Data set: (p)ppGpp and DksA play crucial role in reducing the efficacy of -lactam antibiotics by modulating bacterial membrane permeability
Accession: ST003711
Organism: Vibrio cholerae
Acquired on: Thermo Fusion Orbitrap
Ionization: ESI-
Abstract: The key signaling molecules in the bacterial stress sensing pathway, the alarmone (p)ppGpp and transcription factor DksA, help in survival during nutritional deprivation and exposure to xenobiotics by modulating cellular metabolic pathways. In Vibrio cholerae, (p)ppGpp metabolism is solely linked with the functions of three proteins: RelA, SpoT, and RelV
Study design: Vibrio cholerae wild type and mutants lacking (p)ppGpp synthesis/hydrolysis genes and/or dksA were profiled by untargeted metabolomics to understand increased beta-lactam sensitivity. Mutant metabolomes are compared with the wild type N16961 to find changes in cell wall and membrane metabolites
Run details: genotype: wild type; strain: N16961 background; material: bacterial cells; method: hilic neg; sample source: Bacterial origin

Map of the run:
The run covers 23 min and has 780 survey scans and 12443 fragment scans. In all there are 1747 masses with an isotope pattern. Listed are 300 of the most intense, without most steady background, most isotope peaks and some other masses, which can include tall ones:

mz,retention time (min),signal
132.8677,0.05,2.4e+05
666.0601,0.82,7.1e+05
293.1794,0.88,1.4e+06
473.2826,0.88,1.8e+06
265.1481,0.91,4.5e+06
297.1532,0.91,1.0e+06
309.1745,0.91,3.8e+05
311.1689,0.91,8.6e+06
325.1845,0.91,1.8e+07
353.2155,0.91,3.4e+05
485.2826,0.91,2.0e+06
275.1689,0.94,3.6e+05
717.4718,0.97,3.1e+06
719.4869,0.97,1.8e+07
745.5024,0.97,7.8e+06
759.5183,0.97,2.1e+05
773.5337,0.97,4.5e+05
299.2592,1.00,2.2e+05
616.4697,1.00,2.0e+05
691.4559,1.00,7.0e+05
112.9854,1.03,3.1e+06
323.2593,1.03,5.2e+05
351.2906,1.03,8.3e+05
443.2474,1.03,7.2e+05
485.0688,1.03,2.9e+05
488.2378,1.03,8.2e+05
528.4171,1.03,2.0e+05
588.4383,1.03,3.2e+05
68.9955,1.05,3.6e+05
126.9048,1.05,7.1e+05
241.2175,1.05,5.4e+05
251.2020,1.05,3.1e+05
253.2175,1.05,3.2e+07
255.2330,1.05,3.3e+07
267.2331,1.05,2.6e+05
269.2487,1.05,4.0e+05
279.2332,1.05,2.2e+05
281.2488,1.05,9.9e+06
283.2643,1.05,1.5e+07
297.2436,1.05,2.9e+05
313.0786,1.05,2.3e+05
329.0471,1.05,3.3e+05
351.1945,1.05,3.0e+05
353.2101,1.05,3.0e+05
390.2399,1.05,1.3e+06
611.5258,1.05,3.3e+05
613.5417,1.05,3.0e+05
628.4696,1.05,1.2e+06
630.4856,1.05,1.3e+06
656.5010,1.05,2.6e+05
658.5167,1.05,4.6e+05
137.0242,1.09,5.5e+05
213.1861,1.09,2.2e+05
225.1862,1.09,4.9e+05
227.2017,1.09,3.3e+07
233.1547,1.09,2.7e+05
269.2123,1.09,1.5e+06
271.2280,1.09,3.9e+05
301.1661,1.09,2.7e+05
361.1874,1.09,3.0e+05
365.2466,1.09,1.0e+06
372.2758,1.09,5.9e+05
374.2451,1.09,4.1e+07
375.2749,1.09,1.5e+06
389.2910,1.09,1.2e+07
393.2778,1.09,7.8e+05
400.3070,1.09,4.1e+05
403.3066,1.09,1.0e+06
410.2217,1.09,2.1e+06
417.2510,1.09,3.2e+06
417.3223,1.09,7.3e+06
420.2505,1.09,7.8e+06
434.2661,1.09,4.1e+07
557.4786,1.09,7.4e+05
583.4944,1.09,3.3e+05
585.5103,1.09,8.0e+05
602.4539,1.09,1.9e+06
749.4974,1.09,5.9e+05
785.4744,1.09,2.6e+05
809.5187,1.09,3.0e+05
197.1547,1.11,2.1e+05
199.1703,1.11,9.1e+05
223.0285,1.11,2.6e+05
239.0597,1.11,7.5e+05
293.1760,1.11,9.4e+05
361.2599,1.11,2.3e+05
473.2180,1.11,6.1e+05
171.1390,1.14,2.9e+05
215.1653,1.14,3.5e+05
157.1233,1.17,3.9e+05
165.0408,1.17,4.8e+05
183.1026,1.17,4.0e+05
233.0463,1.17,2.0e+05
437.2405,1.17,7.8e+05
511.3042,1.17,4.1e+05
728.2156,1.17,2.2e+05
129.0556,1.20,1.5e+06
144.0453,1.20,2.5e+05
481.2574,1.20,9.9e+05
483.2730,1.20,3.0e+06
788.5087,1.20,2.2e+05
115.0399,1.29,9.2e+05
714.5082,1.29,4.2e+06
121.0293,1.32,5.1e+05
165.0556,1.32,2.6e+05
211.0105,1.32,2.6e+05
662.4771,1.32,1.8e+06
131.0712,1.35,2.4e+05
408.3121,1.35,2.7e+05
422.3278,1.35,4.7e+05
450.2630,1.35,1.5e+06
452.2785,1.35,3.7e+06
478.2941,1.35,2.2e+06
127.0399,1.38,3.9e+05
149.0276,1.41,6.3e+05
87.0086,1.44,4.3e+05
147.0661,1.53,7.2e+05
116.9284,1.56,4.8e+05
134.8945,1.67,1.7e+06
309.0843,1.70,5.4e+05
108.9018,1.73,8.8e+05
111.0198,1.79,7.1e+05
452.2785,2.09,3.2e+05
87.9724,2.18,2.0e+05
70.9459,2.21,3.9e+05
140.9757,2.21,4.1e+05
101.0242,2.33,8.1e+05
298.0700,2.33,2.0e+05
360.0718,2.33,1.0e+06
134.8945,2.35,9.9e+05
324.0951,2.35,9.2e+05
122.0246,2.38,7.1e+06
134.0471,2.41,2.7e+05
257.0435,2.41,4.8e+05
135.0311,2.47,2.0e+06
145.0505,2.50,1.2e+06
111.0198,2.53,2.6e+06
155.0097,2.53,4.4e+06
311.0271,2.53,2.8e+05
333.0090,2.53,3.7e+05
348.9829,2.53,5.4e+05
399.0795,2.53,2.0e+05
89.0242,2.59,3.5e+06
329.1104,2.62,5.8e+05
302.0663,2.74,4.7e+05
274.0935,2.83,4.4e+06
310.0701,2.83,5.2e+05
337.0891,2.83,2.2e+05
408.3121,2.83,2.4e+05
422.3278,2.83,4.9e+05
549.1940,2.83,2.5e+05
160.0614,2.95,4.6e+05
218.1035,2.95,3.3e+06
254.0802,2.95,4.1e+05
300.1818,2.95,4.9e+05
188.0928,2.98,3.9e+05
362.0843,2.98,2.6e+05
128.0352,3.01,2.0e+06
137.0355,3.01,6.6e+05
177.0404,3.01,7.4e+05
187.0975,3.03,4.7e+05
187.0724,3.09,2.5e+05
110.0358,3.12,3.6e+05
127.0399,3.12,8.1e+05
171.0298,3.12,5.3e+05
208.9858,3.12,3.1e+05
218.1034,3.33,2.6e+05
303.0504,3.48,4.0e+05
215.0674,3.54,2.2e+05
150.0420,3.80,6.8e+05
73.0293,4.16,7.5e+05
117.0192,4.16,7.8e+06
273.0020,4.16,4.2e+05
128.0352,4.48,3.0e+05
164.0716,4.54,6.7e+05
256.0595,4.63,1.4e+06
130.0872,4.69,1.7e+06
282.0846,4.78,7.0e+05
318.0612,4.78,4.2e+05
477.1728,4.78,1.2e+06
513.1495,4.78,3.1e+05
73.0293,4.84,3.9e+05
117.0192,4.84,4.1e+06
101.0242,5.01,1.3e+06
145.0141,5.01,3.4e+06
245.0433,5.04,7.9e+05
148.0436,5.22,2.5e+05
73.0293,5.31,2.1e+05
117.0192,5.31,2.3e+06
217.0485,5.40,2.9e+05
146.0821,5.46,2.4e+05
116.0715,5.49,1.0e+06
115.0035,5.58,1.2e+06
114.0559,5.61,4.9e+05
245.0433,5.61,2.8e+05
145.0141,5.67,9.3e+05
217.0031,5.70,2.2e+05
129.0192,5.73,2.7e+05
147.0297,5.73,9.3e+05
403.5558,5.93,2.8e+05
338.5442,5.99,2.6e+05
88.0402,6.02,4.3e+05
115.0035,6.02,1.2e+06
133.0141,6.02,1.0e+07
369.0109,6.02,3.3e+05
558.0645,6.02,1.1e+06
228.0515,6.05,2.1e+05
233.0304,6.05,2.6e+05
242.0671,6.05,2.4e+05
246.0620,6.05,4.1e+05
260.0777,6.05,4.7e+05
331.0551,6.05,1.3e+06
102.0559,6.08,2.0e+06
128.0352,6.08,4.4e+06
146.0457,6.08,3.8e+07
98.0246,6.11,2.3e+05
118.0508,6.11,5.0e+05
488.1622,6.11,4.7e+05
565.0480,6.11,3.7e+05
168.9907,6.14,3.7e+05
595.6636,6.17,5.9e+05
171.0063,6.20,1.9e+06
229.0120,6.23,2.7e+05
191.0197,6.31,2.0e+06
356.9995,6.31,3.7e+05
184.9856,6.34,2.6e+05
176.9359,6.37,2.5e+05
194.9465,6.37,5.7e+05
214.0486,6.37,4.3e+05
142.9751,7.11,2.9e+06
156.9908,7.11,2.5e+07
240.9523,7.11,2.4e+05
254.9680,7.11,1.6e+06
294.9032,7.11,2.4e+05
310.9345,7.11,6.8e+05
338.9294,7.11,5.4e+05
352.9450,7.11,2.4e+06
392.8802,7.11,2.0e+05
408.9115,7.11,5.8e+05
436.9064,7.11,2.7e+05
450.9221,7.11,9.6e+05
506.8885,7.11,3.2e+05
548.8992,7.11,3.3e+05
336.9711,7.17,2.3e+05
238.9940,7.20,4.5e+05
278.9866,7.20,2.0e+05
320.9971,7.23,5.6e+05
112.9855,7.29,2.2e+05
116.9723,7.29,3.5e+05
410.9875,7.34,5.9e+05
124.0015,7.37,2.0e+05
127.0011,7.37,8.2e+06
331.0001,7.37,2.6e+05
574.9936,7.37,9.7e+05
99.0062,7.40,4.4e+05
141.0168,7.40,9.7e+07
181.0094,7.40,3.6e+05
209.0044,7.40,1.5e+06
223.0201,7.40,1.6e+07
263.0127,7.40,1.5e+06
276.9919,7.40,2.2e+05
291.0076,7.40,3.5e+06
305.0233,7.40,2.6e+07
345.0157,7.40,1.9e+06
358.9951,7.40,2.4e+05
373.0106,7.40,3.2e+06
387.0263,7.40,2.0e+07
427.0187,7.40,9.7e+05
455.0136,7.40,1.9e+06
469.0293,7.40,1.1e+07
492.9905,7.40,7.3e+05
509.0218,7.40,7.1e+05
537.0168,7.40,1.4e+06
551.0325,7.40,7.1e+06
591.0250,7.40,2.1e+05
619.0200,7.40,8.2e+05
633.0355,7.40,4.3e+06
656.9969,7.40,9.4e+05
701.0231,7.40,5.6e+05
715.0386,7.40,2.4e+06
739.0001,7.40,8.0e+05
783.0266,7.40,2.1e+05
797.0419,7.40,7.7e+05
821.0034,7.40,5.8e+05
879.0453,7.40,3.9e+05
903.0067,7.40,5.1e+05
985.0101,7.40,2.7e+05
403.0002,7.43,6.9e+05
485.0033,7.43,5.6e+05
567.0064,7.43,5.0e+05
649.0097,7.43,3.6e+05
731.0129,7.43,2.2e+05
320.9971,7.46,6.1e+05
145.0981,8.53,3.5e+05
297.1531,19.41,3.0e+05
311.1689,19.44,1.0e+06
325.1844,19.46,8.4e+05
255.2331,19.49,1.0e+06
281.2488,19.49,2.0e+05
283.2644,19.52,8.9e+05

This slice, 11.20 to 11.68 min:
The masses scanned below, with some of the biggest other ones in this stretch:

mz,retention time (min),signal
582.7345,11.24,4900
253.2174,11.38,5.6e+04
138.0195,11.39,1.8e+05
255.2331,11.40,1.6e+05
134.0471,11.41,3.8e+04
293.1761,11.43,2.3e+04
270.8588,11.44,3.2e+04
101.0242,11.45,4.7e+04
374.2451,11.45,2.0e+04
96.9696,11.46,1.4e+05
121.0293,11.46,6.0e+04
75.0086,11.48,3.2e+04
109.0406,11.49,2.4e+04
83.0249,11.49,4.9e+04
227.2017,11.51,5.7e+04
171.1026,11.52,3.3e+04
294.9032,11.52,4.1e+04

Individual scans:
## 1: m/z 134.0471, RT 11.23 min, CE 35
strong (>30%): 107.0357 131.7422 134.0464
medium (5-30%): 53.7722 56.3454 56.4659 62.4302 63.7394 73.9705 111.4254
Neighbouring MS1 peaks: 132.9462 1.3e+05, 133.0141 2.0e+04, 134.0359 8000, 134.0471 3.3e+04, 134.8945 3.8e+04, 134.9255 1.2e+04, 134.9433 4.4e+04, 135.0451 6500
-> The ion is C5H4N5-. A better scan would help confirm this. Some main peaks are unassigned, so the spectrum may be mixed.

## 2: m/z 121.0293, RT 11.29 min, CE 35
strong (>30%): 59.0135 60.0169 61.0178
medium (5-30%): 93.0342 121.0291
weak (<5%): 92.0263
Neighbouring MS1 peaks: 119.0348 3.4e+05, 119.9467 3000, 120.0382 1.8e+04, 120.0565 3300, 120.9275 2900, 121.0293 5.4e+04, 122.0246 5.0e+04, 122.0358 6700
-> Ion C7H5O2-, likely [M-H]- of C7H6O2; structure open.

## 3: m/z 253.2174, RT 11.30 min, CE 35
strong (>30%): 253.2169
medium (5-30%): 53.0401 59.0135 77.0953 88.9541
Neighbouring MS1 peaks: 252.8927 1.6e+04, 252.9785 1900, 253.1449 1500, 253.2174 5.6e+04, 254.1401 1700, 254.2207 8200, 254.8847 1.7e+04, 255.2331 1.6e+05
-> The ion is C16H29O2-.
Ranked candidates for C16H30O2 [M-H]-:
- 11Z-Tetradecenyl acetate, CCC=CCCCCCCCCCCOC(C)=O 0.25
- 12-methyltridec-11-enyl acetate, CC(=O)OCCCCCCCCCCC=C(C)C 0.03
- other 0.72
Annotated peaks:
- m/z 253.2169 precursor
- m/z 59.0135 C2H3O2-
- m/z 53.0401 C4H5-

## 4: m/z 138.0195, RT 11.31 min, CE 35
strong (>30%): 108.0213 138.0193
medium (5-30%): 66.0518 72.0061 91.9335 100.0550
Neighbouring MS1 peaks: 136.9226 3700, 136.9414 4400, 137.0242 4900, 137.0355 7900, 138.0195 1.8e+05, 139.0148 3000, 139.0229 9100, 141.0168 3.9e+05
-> Ion C6H4NO3-, likely [M-H]- of C6H5NO3; structure open.

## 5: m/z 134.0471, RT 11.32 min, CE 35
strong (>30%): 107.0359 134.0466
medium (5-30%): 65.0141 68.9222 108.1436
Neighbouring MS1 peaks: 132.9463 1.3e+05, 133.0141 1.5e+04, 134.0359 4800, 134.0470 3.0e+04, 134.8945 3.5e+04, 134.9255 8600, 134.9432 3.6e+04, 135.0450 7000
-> The ion is C5H4N5-.
Annotated peaks:
- m/z 134.0466 precursor
- m/z 107.0359 C4H3N4- loss of HCN
- m/z 65.0141 C3HN2- loss of C2H3N3

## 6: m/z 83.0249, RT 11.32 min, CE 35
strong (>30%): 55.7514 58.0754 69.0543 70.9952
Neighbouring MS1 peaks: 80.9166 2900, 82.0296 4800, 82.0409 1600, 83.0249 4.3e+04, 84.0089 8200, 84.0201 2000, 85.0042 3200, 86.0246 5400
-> The ion is C3H3N2O-. A better scan would help confirm this. Some main peaks are unassigned, so the spectrum may be mixed.

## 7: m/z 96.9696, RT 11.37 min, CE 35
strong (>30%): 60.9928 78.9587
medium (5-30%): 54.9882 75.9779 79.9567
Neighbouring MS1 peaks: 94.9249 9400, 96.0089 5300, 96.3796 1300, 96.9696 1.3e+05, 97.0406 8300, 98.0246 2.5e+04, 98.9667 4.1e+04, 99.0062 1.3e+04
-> Ion CH2ClO3-, likely [M-H]- of CH3ClO3; structure open. A better scan would help confirm this.
Ranked candidates:
- chloromethanetriol, OC(O)(O)Cl as [M-H]- 0.28
- Carbonic acid, O=C(O)O as [M+Cl]- 0.04
- other 0.68
Annotated peaks:
- m/z 78.9587 CClO2- loss of H2O
- m/z 60.9928 CHO3- loss of HCl

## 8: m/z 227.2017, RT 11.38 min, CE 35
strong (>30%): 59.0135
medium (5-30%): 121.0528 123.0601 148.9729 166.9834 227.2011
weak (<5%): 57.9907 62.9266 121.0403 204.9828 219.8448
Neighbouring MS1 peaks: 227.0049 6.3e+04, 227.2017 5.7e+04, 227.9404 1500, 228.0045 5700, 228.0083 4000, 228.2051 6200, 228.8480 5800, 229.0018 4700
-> Ion C14H27O2-, likely [M-H]- of C14H28O2; structure open. A better scan would help confirm this. The spectrum may be mixed.
Ranked candidates for C14H28O2 [M-H]-:
- Dodecyl acetate, CCCCCCCCCCCCOC(C)=O 0.23
- other 0.77
Annotated peaks:
- m/z 227.2011 precursor
- m/z 59.0135 C2H3O2-

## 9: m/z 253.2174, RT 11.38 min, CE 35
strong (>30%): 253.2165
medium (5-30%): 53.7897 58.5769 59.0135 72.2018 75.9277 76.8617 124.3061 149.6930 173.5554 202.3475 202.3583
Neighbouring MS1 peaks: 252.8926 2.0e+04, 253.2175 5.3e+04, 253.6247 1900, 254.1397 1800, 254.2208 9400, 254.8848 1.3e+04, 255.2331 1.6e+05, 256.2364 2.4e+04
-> Ion formula probably C16H29O2-. A better scan would help confirm this. Some main peaks are unassigned, so the spectrum may be mixed.

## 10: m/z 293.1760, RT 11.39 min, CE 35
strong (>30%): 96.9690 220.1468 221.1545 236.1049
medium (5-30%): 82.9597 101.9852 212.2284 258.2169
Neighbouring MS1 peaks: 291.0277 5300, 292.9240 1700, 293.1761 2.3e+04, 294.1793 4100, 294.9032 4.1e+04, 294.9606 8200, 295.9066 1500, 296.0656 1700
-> The ion is C17H25O4-.
Annotated peaks:
- m/z 236.1049 C13H16O4-•
- m/z 221.1545 C14H21O2- loss of C3H4O2
- m/z 220.1468 C14H20O2-•

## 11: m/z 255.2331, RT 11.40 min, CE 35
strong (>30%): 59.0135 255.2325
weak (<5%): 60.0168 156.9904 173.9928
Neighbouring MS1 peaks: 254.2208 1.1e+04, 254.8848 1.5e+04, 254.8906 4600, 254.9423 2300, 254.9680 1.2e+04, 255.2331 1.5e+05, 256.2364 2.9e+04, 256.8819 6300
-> Ion C16H31O2-, likely [M-H]- of C16H32O2; structure open. Likely class: Fatty Acyls.
Annotated peaks:
- m/z 255.2325 precursor
- m/z 59.0135 C2H3O2-

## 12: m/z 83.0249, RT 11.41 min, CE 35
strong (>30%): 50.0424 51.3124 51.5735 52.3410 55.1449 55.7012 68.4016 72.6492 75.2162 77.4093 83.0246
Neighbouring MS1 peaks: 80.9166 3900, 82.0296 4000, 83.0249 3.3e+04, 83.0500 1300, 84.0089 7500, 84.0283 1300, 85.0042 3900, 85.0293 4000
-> The ion is C3H3N2O-. A better scan would help confirm this. Some main peaks are unassigned, so the spectrum may be mixed.

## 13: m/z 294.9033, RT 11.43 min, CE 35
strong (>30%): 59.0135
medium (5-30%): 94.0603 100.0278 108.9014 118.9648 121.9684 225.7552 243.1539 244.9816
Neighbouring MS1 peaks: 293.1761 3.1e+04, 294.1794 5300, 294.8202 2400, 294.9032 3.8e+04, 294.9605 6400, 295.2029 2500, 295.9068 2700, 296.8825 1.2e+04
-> Likely salt cluster ion: C4H6O8ClK2-. A better scan would help confirm this.

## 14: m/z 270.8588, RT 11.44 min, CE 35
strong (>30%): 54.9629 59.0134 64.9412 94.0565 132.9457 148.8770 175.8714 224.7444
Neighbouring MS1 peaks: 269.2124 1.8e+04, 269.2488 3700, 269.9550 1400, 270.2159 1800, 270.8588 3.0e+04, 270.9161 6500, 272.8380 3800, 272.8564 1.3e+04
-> Reads as inorganic or metal-containing ion.

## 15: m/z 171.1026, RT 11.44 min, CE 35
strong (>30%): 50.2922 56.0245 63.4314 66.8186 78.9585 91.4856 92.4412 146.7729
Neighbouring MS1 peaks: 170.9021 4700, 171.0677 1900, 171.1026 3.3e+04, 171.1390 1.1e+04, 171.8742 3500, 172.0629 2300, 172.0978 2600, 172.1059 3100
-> Ion formula probably C9H15O3-. A better scan would help confirm this. Some main peaks are unassigned, so the spectrum may be mixed.

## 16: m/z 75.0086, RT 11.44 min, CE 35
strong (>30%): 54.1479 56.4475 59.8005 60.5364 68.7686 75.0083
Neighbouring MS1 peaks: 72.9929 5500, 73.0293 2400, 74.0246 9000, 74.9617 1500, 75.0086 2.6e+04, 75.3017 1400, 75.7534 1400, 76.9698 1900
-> The ion is C2H3O3-. Possibly formed in the source. Some main peaks are unassigned, so the spectrum may be mixed.

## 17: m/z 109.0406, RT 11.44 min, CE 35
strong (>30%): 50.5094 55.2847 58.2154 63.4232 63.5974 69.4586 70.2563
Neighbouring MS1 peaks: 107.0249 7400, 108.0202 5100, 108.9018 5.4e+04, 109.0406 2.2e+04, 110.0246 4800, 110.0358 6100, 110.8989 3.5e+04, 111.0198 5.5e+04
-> Ion formula probably C5H5N2O-. A better scan would help confirm this. Some main peaks are unassigned, so the spectrum may be mixed. The spectrum may be mixed.

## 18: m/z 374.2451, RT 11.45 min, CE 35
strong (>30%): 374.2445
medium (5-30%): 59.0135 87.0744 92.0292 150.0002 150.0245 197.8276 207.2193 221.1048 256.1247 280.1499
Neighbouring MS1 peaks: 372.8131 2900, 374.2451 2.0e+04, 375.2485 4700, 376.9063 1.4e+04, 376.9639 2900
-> Ion formula probably C21H32N3O3-. Another ion of the same compound would help confirm this.

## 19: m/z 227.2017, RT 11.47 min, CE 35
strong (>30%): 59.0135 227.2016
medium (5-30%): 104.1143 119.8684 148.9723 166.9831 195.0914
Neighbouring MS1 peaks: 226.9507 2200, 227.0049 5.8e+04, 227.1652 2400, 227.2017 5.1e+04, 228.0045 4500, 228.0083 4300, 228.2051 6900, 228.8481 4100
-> Ion C14H27O2-, likely [M-H]- of C14H28O2; structure open. Likely class: Fatty Acyls.
Ranked candidates for C14H28O2 [M-H]-:
- Dodecyl acetate, CCCCCCCCCCCCOC(C)=O 0.11
- Myristic acid, CCCCCCCCCCCCCC(=O)O 0.10
- other 0.79
Annotated peaks:
- m/z 227.2016 precursor
- m/z 59.0135 C2H3O2-

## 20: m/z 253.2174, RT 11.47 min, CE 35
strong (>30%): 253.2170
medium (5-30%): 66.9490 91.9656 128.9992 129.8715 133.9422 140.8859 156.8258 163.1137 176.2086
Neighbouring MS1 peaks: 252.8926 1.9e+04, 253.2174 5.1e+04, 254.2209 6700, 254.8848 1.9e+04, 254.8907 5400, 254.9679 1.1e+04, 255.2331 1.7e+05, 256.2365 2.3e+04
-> Ion formula probably C16H29O2-. Some main peaks are unassigned, so the spectrum may be mixed.

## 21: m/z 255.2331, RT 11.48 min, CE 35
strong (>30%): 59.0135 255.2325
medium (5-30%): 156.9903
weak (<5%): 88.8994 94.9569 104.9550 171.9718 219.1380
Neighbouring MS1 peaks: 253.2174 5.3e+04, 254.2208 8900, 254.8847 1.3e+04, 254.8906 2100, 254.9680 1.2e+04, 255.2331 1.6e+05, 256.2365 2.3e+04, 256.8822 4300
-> The ion is C16H31O2-.
Ranked candidates for C16H32O2 [M-H]-:
- Tetradecyl acetate, CCCCCCCCCCCCCCOC(C)=O 0.13
- tetradecan-2-yl acetate, CCCCCCCCCCCCC(C)OC(C)=O 0.04
- other 0.83
Annotated peaks:
- m/z 255.2325 precursor
- m/z 59.0135 C2H3O2-

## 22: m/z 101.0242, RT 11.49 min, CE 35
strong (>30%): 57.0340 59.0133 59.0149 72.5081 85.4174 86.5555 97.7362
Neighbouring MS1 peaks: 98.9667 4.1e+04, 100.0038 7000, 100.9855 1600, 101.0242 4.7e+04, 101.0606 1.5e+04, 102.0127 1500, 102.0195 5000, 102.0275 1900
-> Ion formula probably C4H5O3-.

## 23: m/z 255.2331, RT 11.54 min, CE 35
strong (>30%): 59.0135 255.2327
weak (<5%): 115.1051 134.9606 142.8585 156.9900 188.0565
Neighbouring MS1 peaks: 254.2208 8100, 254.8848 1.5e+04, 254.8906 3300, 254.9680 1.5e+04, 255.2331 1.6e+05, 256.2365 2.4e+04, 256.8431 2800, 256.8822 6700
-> Ion C16H31O2-, likely [M-H]- of C16H32O2; structure open. Likely class: Fatty Acyls.
Annotated peaks:
- m/z 255.2327 precursor
- m/z 59.0135 C2H3O2-

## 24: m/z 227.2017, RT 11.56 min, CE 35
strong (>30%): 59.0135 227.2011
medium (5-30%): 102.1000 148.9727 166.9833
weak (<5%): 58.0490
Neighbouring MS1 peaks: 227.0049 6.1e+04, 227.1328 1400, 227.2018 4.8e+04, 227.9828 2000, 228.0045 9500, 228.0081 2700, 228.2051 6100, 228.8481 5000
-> Ion C14H27O2-, likely [M-H]- of C14H28O2; structure open. Likely class: Fatty Acyls.
Ranked candidates for C14H28O2 [M-H]-:
- Dodecyl acetate, CCCCCCCCCCCCOC(C)=O 0.11
- Myristic acid, CCCCCCCCCCCCCC(=O)O 0.10
- other 0.79
Annotated peaks:
- m/z 227.2011 precursor
- m/z 59.0135 C2H3O2-

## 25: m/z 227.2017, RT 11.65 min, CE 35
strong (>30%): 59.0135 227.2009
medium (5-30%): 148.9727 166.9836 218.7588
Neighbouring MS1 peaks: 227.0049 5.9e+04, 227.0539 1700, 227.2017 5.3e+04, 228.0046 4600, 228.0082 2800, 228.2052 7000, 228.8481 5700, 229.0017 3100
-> Ion C14H27O2-, likely [M-H]- of C14H28O2; structure open. Likely class: Fatty Acyls.
Ranked candidates for C14H28O2 [M-H]-:
- Dodecyl acetate, CCCCCCCCCCCCOC(C)=O 0.11
- Myristic acid, CCCCCCCCCCCCCC(=O)O 0.10
- other 0.79
Annotated peaks:
- m/z 227.2009 precursor
- m/z 59.0135 C2H3O2-

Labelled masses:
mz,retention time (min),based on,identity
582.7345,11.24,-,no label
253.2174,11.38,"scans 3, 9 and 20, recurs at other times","C16H29O2- (perhaps background, or a peak's tail)"
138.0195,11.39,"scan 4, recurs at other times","probably C6H5NO3 [M-H]- (perhaps background, or a peak's tail)"
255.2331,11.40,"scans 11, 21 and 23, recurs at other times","probably C16H32O2 [M-H]- (perhaps background, or a peak's tail)"
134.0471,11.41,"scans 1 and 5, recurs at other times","probably C5H4N5- (the spectrum may be mixed) (perhaps background, or a peak's tail)"
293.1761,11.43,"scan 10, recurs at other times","C17H25O4- (perhaps background, or a peak's tail)"
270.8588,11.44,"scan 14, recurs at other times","probably an inorganic or metal-containing ion (perhaps background, or a peak's tail)"
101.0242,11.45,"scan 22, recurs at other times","tentatively C4H5O3- (perhaps background, or a peak's tail)"
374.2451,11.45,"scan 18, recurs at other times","tentatively C21H32N3O3- (perhaps background, or a peak's tail)"
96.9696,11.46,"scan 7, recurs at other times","probably CH3ClO3 [M-H]- (perhaps background, or a peak's tail)"
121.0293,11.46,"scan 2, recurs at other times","probably C7H6O2 [M-H]- (perhaps background, or a peak's tail)"
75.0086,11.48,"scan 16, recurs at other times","probably C2H3O3- (the spectrum may be mixed) (perhaps background, or a peak's tail)"
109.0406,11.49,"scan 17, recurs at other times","tentatively C5H5N2O- (the spectrum may be mixed) (perhaps background, or a peak's tail)"
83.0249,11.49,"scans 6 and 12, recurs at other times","probably C3H3N2O- (the spectrum may be mixed) (perhaps background, or a peak's tail)"
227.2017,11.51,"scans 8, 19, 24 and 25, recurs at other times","probably C14H28O2 [M-H]- (the spectrum may be mixed) (perhaps background, or a peak's tail)"
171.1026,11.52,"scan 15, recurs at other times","tentatively C9H15O3- (the spectrum may be mixed) (perhaps background, or a peak's tail)"
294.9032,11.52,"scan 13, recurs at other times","probably a salt cluster ion (perhaps background, or a peak's tail)"